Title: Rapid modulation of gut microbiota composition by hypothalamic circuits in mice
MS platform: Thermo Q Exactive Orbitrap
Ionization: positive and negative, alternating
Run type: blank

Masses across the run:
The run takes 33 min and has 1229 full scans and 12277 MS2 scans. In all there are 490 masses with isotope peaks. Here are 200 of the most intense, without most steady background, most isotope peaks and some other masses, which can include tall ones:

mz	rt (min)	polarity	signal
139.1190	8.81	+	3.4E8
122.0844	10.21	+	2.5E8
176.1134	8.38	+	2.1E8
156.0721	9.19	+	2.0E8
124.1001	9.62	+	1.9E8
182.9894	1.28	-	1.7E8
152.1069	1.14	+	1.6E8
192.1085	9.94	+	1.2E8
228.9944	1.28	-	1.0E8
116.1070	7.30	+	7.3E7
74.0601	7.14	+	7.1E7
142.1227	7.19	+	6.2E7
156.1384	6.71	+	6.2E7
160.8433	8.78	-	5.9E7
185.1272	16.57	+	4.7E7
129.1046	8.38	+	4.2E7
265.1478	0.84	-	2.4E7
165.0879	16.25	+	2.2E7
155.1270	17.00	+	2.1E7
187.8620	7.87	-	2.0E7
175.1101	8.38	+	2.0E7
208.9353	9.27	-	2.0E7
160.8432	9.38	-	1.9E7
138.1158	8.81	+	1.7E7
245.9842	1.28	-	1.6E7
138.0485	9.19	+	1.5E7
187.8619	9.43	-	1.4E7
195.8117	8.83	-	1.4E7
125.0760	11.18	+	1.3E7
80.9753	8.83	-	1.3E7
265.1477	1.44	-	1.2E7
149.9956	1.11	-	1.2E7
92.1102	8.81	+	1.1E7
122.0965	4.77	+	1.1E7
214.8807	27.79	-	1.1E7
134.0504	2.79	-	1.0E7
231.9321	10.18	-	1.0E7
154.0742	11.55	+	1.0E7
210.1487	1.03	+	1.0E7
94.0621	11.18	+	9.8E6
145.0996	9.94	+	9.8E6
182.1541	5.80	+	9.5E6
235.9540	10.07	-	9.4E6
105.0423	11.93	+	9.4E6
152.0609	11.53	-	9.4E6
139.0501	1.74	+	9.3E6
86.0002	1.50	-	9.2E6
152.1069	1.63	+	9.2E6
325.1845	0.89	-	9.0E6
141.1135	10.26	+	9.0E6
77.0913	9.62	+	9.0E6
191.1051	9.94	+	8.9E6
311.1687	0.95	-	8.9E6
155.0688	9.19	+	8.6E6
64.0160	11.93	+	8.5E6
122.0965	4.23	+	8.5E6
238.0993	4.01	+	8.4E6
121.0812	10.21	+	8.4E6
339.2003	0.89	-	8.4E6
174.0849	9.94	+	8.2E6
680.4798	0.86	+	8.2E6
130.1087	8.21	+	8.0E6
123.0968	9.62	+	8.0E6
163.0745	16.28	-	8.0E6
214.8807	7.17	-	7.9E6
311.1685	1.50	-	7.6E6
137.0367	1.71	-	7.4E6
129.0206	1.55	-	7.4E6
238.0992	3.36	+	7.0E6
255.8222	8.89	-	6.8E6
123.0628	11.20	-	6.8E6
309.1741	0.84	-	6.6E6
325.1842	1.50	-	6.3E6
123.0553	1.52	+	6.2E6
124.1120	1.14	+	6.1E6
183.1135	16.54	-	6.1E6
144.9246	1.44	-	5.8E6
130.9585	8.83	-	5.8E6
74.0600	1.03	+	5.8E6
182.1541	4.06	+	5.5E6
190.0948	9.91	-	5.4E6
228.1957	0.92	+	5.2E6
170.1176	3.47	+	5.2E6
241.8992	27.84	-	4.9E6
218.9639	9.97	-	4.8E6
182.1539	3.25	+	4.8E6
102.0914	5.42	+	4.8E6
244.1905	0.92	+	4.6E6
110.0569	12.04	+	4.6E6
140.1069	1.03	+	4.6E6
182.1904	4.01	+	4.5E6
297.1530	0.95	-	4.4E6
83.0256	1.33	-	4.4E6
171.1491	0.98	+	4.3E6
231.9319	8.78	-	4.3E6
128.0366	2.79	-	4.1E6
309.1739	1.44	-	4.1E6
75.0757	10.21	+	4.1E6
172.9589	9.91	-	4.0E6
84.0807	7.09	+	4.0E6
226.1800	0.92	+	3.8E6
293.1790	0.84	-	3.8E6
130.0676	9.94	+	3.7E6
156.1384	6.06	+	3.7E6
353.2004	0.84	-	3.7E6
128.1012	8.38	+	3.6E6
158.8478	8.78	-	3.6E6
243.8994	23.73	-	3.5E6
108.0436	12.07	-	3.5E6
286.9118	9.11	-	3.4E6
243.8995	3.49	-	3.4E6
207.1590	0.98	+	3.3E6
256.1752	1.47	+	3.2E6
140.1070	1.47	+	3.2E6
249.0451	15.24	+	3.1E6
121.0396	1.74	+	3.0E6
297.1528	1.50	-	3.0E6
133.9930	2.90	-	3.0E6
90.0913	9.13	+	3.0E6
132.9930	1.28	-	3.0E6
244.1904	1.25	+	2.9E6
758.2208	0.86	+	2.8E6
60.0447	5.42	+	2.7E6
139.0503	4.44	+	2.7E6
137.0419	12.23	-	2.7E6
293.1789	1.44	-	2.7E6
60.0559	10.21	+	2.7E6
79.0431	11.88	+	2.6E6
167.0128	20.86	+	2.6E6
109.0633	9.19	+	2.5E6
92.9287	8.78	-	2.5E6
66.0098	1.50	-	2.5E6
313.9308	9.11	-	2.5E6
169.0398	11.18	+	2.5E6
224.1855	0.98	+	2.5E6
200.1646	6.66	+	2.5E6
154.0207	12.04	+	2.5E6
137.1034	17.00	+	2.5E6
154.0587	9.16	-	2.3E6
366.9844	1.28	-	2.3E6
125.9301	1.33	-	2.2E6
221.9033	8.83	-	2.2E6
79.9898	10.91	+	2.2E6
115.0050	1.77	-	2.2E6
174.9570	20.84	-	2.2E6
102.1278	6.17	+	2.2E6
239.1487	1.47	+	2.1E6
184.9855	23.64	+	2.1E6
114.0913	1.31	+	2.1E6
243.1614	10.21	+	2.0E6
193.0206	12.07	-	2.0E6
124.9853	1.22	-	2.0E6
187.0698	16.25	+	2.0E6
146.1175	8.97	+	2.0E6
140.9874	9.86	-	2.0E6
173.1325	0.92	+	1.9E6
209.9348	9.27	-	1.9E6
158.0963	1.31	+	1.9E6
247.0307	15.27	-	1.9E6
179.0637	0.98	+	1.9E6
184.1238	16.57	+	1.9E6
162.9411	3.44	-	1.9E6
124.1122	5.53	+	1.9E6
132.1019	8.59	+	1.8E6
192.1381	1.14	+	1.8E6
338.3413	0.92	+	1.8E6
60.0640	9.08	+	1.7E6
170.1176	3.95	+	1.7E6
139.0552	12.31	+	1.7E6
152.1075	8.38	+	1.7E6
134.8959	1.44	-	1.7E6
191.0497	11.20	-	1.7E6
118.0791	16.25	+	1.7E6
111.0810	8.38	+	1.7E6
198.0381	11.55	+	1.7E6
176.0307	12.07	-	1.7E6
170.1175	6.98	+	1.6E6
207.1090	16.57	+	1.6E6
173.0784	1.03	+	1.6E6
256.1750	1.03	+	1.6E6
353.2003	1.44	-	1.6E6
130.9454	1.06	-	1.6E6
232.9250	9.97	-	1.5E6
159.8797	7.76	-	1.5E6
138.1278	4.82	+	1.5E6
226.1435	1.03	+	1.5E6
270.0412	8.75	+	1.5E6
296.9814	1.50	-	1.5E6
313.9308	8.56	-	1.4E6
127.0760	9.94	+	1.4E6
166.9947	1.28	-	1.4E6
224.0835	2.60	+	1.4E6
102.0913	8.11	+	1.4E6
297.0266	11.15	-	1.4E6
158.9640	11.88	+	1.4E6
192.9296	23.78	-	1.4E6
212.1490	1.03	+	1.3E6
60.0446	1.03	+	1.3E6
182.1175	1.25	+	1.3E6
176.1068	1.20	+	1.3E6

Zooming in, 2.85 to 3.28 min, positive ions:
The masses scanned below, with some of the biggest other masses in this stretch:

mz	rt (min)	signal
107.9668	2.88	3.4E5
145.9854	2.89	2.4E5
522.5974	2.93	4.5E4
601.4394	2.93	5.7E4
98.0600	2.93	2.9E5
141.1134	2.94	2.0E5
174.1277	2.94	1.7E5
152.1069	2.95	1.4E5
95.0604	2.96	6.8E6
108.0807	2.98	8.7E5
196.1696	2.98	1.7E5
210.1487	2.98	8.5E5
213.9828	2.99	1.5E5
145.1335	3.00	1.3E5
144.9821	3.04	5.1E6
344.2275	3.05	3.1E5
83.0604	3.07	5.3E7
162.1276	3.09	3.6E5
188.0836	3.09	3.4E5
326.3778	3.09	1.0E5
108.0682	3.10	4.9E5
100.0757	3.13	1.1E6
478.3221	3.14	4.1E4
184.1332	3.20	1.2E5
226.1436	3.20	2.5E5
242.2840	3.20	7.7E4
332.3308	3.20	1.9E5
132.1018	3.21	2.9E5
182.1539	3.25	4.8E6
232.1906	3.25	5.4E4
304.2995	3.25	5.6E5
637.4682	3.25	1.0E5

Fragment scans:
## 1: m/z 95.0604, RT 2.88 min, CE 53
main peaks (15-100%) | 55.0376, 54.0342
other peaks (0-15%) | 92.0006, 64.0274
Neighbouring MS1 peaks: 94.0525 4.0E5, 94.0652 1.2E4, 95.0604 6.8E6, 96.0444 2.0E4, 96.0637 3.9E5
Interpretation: Ion formula C5H7N2+; adduct and structure open. Much of the strong signal is not assigned to this ion.

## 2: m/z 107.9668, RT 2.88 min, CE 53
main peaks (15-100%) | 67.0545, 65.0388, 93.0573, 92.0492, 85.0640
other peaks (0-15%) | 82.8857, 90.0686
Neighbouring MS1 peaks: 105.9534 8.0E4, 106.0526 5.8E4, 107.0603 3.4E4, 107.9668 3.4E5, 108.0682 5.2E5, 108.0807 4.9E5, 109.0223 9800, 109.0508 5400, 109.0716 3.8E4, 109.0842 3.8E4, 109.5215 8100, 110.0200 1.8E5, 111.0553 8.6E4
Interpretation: No confident match or formula. The spectrum may be mixed.

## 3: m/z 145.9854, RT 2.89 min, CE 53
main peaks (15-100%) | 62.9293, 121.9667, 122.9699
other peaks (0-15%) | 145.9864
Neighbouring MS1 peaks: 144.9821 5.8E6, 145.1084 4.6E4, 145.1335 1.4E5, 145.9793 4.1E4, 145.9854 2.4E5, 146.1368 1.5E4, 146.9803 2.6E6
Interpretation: Likely inorganic or metal-containing ion. Estimated probability 0.80.

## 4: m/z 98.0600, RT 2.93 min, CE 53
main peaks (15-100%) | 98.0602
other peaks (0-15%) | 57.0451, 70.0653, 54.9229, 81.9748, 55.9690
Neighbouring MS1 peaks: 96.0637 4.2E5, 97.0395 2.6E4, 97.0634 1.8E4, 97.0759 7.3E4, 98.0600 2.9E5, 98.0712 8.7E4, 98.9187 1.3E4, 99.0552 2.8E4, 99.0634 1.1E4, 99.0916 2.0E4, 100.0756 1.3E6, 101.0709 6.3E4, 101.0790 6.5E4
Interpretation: Ion formula C5H8NO+; adduct and structure open. This ion alone may not settle the call.

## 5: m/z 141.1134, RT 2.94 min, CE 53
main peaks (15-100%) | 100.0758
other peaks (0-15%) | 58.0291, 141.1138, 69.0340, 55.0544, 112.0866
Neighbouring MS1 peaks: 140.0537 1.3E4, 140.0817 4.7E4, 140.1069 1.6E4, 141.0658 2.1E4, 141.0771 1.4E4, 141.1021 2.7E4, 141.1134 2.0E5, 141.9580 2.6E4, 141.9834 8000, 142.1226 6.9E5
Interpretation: Tentative composition C6H13N4+.

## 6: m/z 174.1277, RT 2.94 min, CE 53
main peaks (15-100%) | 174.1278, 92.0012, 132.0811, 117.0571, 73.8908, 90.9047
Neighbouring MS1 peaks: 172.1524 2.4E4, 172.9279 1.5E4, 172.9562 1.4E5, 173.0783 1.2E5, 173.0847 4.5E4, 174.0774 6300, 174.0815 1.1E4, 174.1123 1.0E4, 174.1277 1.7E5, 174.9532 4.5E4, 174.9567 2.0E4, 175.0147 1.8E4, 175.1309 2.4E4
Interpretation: Likely formula C12H15N ([M+H]+, ion C12H16N+).

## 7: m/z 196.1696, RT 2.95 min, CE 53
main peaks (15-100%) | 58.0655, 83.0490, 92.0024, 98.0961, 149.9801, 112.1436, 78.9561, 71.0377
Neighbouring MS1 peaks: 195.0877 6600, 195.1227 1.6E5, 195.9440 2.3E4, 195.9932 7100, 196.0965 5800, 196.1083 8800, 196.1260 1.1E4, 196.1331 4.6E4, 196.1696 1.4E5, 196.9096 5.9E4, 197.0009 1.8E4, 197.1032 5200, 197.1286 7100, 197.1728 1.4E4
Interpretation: Ion formula C12H22NO+; adduct and structure open. Estimated probability 0.99.
Fragment ions:
  58.0655 C3H8N+
  83.0490 C5H7O+
  98.0961 C6H12N+ (loss of C6H10O)

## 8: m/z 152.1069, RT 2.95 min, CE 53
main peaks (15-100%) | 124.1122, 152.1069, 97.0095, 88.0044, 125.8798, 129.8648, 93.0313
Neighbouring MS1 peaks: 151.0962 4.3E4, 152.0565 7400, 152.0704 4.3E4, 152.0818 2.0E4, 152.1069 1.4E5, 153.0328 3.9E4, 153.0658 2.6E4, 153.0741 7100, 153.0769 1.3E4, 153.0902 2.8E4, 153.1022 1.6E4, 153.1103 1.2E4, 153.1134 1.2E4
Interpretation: Tentative composition C9H14NO+.

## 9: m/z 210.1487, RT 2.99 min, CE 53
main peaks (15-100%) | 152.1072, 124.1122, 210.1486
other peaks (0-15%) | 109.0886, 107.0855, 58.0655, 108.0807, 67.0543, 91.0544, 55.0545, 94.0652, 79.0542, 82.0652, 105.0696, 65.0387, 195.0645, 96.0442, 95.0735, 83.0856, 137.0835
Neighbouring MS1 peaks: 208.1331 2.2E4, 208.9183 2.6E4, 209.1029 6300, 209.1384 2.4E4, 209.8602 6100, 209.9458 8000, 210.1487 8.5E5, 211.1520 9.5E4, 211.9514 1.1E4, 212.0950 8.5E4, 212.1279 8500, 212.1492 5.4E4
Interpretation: Likely formula C12H19NO2 ([M+H]+, ion C12H20NO2+). Estimated probability 0.71.
Fragment ions:
  55.0545 C4H7+
  58.0655 C3H8N+
  67.0543 C5H7+
  91.0544 C7H7+
  94.0652 C6H8N+
  107.0855 C8H11+
  108.0807 C7H10N+
  124.1122 C8H14N+ (loss of C4H6O2)
  152.1072 C9H14NO+ (loss of C3H6O)
  210.1486 precursor

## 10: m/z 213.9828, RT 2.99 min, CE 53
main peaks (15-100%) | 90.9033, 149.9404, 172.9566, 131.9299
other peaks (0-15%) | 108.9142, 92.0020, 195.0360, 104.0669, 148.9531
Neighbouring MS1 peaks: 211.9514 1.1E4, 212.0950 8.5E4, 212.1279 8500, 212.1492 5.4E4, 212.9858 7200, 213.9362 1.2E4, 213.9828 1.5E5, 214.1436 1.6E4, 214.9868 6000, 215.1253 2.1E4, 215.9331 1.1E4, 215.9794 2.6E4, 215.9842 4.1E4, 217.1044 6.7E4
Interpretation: Likely inorganic or metal-containing ion. Estimated probability 0.80.

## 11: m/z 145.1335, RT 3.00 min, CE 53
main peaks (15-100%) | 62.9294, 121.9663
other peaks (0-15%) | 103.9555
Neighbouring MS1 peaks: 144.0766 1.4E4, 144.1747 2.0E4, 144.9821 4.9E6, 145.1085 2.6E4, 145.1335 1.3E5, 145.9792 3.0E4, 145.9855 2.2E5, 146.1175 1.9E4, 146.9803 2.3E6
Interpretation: Ion formula C7H17N2O+; adduct and structure open. This ion alone may not settle the call. Much of the strong signal is not assigned to this ion. The spectrum may be mixed.

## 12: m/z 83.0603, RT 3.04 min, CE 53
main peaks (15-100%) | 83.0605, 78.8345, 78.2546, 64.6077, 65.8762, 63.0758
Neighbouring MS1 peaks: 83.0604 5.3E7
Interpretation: Tentative composition C4H7N2+. This scan alone may not settle the call. Much of the strong signal is not assigned to this ion.

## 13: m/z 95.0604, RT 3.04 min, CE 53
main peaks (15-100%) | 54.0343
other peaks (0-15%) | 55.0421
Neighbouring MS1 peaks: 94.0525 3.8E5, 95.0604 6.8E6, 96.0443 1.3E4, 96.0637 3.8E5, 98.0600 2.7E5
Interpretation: Ion formula C5H7N2+; adduct and structure open. Estimated probability 1.00.
Fragment ions:
  54.0343 C3H4N+ (loss of C2H3N)

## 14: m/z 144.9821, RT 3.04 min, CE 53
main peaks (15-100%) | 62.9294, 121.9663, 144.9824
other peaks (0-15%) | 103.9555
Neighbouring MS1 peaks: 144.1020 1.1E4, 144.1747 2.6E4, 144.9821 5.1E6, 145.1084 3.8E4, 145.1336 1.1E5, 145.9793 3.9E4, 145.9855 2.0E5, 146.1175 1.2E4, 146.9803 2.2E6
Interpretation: Likely inorganic or metal-containing ion. Estimated probability 0.80.

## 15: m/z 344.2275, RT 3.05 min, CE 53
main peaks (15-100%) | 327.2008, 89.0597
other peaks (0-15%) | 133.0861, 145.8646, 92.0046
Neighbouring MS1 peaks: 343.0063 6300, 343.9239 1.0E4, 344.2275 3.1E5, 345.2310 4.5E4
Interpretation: Tentative composition C14H34NO8+.

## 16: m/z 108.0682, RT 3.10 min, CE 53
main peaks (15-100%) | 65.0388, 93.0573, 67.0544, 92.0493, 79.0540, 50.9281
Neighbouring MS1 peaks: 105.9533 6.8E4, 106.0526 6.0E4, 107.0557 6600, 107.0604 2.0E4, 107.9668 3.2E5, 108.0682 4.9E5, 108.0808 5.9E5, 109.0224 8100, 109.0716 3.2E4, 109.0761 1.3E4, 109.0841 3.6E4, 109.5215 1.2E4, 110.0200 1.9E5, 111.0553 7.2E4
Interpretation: Unassigned. The spectrum may be mixed.

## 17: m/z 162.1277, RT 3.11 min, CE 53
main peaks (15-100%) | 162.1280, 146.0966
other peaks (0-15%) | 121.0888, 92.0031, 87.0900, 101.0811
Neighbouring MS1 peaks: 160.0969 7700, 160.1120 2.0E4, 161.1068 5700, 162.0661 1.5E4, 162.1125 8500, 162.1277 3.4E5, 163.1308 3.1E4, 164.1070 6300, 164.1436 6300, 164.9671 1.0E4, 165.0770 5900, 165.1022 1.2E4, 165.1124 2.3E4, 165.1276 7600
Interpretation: Likely formula C11H15N ([M+H]+, ion C11H16N+). Estimated probability 0.75.
Fragment ions:
  121.0888 C8H11N+•
  146.0966 C10H12N+ (loss of CH4)
  162.1280 precursor
Structure candidates for C11H15N [M+H]+, most likely first:
  5,6,7,8-Tetrahydro-2,4-dimethylquinoline, Cc1cc(C)c2c(n1)CCCC2 (9%)
  1,7-dimethyl-6,7-dihydro-2H-quinoline, CC1C=C2C(=CC1)C=CCN2C (4%)
  something else (87%)

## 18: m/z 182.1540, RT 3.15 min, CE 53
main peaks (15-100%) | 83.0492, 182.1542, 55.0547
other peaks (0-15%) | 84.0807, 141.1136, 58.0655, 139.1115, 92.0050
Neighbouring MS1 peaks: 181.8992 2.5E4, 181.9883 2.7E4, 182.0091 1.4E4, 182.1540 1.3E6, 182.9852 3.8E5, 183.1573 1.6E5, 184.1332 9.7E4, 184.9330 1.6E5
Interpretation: Ion formula C11H20NO+; adduct and structure open. Estimated probability 0.99.
Fragment ions:
  55.0547 C4H7+
  58.0655 C3H8N+
  83.0492 C5H7O+ (loss of C6H13N)
  84.0807 C5H10N+ (loss of C6H10O)
  182.1542 precursor

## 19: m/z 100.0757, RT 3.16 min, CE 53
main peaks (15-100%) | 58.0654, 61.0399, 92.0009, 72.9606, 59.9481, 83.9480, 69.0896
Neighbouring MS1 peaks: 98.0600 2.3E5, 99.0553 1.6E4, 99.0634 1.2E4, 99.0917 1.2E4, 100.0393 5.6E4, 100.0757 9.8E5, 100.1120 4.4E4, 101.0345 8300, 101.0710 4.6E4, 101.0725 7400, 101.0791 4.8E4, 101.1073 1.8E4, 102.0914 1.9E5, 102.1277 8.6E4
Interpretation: Tentative composition C5H10NO+. Much of the strong signal is not assigned to this ion.

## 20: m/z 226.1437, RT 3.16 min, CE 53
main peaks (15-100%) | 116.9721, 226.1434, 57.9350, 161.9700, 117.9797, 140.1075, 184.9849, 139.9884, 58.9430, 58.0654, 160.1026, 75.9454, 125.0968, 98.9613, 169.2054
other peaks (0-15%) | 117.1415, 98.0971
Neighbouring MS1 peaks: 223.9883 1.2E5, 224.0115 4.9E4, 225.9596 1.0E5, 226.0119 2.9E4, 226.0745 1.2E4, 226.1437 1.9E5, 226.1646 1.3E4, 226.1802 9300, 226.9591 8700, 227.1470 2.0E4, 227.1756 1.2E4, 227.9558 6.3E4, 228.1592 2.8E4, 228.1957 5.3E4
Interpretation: Tentative composition C12H20NO3+. This scan alone may not settle the call. Much of the strong signal is not assigned to this ion.

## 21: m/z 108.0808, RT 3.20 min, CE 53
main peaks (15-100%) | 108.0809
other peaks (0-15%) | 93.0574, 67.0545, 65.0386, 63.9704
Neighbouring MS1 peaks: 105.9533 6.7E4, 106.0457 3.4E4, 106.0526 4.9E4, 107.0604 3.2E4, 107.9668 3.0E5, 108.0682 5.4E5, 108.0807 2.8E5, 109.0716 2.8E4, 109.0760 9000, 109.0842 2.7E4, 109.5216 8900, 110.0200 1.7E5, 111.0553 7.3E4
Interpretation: Ion formula C7H10N+; adduct and structure open. Estimated probability 1.00.
Fragment ions:
  65.0386 C5H5+ (loss of C2H5N)
  67.0545 C5H7+ (loss of C2H3N)
  93.0574 C6H7N+•
  108.0809 precursor

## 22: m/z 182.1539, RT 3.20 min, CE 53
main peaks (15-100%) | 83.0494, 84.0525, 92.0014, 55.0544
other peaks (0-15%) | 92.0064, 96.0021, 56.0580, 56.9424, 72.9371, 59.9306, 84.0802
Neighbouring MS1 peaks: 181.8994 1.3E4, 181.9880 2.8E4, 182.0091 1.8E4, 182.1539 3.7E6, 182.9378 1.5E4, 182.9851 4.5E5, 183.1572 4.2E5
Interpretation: Tentative composition C11H20NO+. Much of the strong signal is not assigned to this ion.

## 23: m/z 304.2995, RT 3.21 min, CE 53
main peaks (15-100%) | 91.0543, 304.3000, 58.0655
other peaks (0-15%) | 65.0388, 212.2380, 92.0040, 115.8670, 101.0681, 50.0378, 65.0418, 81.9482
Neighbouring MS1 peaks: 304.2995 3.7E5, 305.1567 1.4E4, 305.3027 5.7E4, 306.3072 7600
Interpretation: Ion formula C21H38N+; adduct and structure open. Estimated probability 1.00.
Fragment ions:
  58.0655 C3H8N+
  65.0388 C5H5+
  91.0543 C7H7+
  212.2380 C14H30N+ (loss of C7H8)
  304.3000 precursor

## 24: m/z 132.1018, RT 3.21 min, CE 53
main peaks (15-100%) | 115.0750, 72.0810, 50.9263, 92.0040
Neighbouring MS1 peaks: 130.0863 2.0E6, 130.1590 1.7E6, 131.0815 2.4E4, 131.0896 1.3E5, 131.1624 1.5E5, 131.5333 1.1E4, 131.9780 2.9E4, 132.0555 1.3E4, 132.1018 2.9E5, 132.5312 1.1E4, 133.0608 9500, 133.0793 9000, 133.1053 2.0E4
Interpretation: Ion formula C6H14NO2+; adduct and structure open. Estimated probability 0.99.
Fragment ions:
  72.0810 C4H10N+ (loss of C2H4O2)
  115.0750 C6H11O2+ (loss of NH3)

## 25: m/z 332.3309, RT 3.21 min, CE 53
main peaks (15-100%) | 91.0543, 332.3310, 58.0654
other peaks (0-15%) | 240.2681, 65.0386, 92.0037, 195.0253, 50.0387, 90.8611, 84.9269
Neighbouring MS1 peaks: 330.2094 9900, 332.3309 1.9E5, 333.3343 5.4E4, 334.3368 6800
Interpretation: [M]+ of C23H42N: Benzyl-dimethyl-tetradecylammonium, CCCCCCCCCCCCCC[N+](C)(C)Cc1ccccc1, or an isomer much like it. Estimated probability 0.93.
Fragment ions:
  58.0654 C3H8N+
  65.0386 C5H5+
  91.0543 C7H7+
  240.2681 C16H34N+ (loss of C7H8)
  332.3310 precursor

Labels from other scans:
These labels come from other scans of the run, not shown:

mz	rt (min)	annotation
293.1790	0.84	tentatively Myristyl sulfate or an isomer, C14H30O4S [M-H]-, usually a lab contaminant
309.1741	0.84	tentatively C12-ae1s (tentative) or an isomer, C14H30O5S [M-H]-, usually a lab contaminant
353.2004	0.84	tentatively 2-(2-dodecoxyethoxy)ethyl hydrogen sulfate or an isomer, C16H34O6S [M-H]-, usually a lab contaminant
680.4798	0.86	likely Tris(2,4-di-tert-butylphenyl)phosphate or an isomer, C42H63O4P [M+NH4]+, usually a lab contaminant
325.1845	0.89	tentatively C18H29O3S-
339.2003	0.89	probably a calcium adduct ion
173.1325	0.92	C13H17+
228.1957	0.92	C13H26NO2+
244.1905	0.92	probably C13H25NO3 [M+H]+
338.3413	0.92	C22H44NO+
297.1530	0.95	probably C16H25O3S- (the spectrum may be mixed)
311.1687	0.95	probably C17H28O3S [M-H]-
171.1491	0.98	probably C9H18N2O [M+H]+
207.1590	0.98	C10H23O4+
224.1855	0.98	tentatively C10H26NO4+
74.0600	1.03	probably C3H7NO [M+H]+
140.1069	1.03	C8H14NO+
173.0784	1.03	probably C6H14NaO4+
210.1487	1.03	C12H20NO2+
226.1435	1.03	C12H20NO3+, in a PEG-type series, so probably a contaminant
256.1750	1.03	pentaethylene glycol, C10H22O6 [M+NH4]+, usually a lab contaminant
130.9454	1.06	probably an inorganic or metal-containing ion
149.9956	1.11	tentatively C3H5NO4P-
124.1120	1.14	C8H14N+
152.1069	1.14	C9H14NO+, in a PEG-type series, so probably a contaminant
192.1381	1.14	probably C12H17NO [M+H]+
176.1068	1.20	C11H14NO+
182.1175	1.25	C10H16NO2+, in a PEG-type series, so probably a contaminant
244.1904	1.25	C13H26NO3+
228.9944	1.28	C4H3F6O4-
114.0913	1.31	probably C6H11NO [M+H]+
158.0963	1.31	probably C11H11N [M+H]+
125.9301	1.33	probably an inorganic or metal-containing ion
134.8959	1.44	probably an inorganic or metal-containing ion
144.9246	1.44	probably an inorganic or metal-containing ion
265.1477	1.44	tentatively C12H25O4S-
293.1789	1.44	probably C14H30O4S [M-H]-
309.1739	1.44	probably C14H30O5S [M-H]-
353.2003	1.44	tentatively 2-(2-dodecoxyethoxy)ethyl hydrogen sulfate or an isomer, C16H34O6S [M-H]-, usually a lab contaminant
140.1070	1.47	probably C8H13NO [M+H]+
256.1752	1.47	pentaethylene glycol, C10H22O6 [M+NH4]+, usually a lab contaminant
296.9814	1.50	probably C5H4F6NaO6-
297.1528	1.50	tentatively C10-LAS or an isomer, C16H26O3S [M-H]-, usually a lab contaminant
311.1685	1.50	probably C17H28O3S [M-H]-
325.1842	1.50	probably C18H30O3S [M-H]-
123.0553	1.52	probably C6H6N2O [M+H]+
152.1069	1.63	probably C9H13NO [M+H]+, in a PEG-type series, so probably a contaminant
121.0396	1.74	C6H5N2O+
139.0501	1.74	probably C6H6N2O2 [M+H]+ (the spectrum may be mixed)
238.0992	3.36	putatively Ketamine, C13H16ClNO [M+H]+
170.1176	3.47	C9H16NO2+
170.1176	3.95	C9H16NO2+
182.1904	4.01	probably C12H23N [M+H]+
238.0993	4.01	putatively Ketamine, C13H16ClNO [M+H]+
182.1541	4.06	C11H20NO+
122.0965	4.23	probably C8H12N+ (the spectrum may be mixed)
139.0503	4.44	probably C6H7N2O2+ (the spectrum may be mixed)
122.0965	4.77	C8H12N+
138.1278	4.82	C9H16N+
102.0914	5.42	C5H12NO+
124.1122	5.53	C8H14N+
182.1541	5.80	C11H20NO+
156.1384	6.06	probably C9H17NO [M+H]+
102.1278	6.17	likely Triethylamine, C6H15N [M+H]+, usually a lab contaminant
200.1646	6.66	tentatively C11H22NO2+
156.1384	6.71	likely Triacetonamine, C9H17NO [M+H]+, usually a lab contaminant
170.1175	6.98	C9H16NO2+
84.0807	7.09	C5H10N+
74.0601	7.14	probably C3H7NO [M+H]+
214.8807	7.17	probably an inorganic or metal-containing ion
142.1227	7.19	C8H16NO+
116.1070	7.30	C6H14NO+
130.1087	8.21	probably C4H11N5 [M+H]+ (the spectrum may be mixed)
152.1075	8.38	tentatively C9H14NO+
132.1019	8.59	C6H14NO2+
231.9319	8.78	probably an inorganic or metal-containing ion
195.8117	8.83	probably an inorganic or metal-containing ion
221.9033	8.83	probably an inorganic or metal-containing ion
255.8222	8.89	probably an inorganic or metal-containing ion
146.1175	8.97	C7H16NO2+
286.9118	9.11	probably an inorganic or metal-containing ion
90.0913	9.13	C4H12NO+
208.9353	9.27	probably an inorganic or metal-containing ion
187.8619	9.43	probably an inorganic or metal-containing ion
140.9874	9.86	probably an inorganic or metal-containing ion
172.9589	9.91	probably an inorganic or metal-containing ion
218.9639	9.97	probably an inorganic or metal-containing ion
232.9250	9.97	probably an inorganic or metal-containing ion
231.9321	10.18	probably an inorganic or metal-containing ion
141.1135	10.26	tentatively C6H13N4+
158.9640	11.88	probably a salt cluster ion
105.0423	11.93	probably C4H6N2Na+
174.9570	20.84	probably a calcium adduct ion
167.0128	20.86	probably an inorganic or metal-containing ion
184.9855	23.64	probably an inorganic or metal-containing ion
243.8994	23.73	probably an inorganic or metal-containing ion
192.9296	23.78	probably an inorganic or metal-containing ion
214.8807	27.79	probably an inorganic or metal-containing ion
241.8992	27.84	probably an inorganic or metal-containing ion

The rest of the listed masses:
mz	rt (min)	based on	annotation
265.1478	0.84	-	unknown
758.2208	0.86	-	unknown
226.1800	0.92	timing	probably [M+H-H2O]+ of the molecule that gives 244.1905 (C13H25NO3)
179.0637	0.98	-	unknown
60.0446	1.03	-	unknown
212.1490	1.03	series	likely a PEG-type polymer or detergent, one of a series 44.026 Da apart in neutral mass
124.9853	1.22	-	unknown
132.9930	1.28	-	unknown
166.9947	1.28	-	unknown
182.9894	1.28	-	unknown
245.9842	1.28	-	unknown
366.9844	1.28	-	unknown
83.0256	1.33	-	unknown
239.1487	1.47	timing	probably [M+H]+ of the molecule that gives 256.1752 (pentaethylene glycol), usually a lab contaminant
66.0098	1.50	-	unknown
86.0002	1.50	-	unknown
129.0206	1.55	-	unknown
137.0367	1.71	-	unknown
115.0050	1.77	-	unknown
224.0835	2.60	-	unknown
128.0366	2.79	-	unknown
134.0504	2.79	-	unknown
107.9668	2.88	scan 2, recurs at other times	unknown (perhaps background, or a peak's tail)
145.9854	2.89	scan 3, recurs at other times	probably an inorganic or metal-containing ion (perhaps background, or a peak's tail)
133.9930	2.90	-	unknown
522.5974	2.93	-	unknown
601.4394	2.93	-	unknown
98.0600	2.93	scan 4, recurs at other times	probably C5H8NO+ (perhaps background, or a peak's tail)
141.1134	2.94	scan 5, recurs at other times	tentatively C6H13N4+ (perhaps background, or a peak's tail)
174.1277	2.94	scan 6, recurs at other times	probably C12H15N [M+H]+ (perhaps background, or a peak's tail)
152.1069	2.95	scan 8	tentatively C9H14NO+
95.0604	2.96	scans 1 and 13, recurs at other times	probably C5H7N2+ (the spectrum may be mixed) (perhaps background, or a peak's tail)
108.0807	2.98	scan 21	C7H10N+
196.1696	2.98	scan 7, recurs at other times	C12H22NO+ (perhaps background, or a peak's tail)
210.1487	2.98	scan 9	probably C12H19NO2 [M+H]+
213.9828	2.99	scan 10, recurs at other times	probably an inorganic or metal-containing ion (perhaps background, or a peak's tail)
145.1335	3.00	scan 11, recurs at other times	probably C7H17N2O+ (the spectrum may be mixed) (perhaps background, or a peak's tail)
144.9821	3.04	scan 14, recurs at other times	probably an inorganic or metal-containing ion (perhaps background, or a peak's tail)
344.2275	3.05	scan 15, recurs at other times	tentatively C14H34NO8+ (perhaps background, or a peak's tail)
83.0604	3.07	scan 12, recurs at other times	tentatively C4H7N2+ (the spectrum may be mixed) (perhaps background, or a peak's tail)
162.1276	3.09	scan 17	probably C11H15N [M+H]+
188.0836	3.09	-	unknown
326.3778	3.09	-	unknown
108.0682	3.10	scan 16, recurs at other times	unknown (perhaps background, or a peak's tail)
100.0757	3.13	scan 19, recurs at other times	tentatively C5H10NO+ (the spectrum may be mixed) (perhaps background, or a peak's tail)
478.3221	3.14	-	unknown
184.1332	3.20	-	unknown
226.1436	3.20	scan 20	tentatively C12H20NO3+ (the spectrum may be mixed)
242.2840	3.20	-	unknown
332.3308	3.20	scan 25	Benzyl-dimethyl-tetradecylammonium or an isomer, C23H42N [M]+, usually a lab contaminant
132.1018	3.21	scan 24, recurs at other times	C6H14NO2+ (perhaps background, or a peak's tail)
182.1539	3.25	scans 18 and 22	C11H20NO+
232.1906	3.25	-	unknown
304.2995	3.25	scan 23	C21H38N+
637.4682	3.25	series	likely a PEG-type polymer or detergent, one of a series 44.026 Da apart in neutral mass
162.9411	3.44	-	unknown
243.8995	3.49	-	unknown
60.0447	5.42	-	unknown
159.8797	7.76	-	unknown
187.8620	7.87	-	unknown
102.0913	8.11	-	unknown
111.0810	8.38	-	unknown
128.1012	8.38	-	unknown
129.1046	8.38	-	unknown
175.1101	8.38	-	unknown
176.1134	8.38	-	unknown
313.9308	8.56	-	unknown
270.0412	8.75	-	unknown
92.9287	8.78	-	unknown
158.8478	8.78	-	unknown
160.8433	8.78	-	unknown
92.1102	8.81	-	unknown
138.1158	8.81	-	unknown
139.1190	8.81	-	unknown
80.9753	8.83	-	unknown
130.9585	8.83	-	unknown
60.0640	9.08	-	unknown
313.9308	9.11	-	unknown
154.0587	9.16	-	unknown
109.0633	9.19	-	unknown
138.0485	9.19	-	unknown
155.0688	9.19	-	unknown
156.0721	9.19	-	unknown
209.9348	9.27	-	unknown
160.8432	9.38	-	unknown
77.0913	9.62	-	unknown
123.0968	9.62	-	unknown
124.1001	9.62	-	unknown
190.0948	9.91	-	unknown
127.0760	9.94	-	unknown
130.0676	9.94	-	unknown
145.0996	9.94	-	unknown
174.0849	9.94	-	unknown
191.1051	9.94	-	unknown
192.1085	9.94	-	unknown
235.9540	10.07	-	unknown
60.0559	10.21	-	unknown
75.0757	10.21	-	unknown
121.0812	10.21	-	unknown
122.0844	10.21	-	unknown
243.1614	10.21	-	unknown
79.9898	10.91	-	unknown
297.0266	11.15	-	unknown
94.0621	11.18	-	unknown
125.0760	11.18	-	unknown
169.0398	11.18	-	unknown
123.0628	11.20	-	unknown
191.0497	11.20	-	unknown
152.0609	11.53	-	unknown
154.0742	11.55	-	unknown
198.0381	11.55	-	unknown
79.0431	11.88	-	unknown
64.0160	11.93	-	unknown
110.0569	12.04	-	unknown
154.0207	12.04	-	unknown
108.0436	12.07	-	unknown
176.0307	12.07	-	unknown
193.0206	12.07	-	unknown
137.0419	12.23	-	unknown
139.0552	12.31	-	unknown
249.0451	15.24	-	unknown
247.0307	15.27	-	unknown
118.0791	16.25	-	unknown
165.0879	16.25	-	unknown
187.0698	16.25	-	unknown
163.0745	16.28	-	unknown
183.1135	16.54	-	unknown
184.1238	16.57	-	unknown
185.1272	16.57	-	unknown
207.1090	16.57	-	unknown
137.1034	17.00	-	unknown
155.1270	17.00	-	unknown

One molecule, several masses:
- At 0.92 min, 2 masses probably come from one molecule, C13H25NO3: 244.1905 [M+H]+ and 226.1800 [M+H-H2O]+.
- At 1.47 min, 2 masses probably come from one molecule, pentaethylene glycol (C10H22O6), usually a lab contaminant: 256.1752 [M+NH4]+ and 239.1487 [M+H]+.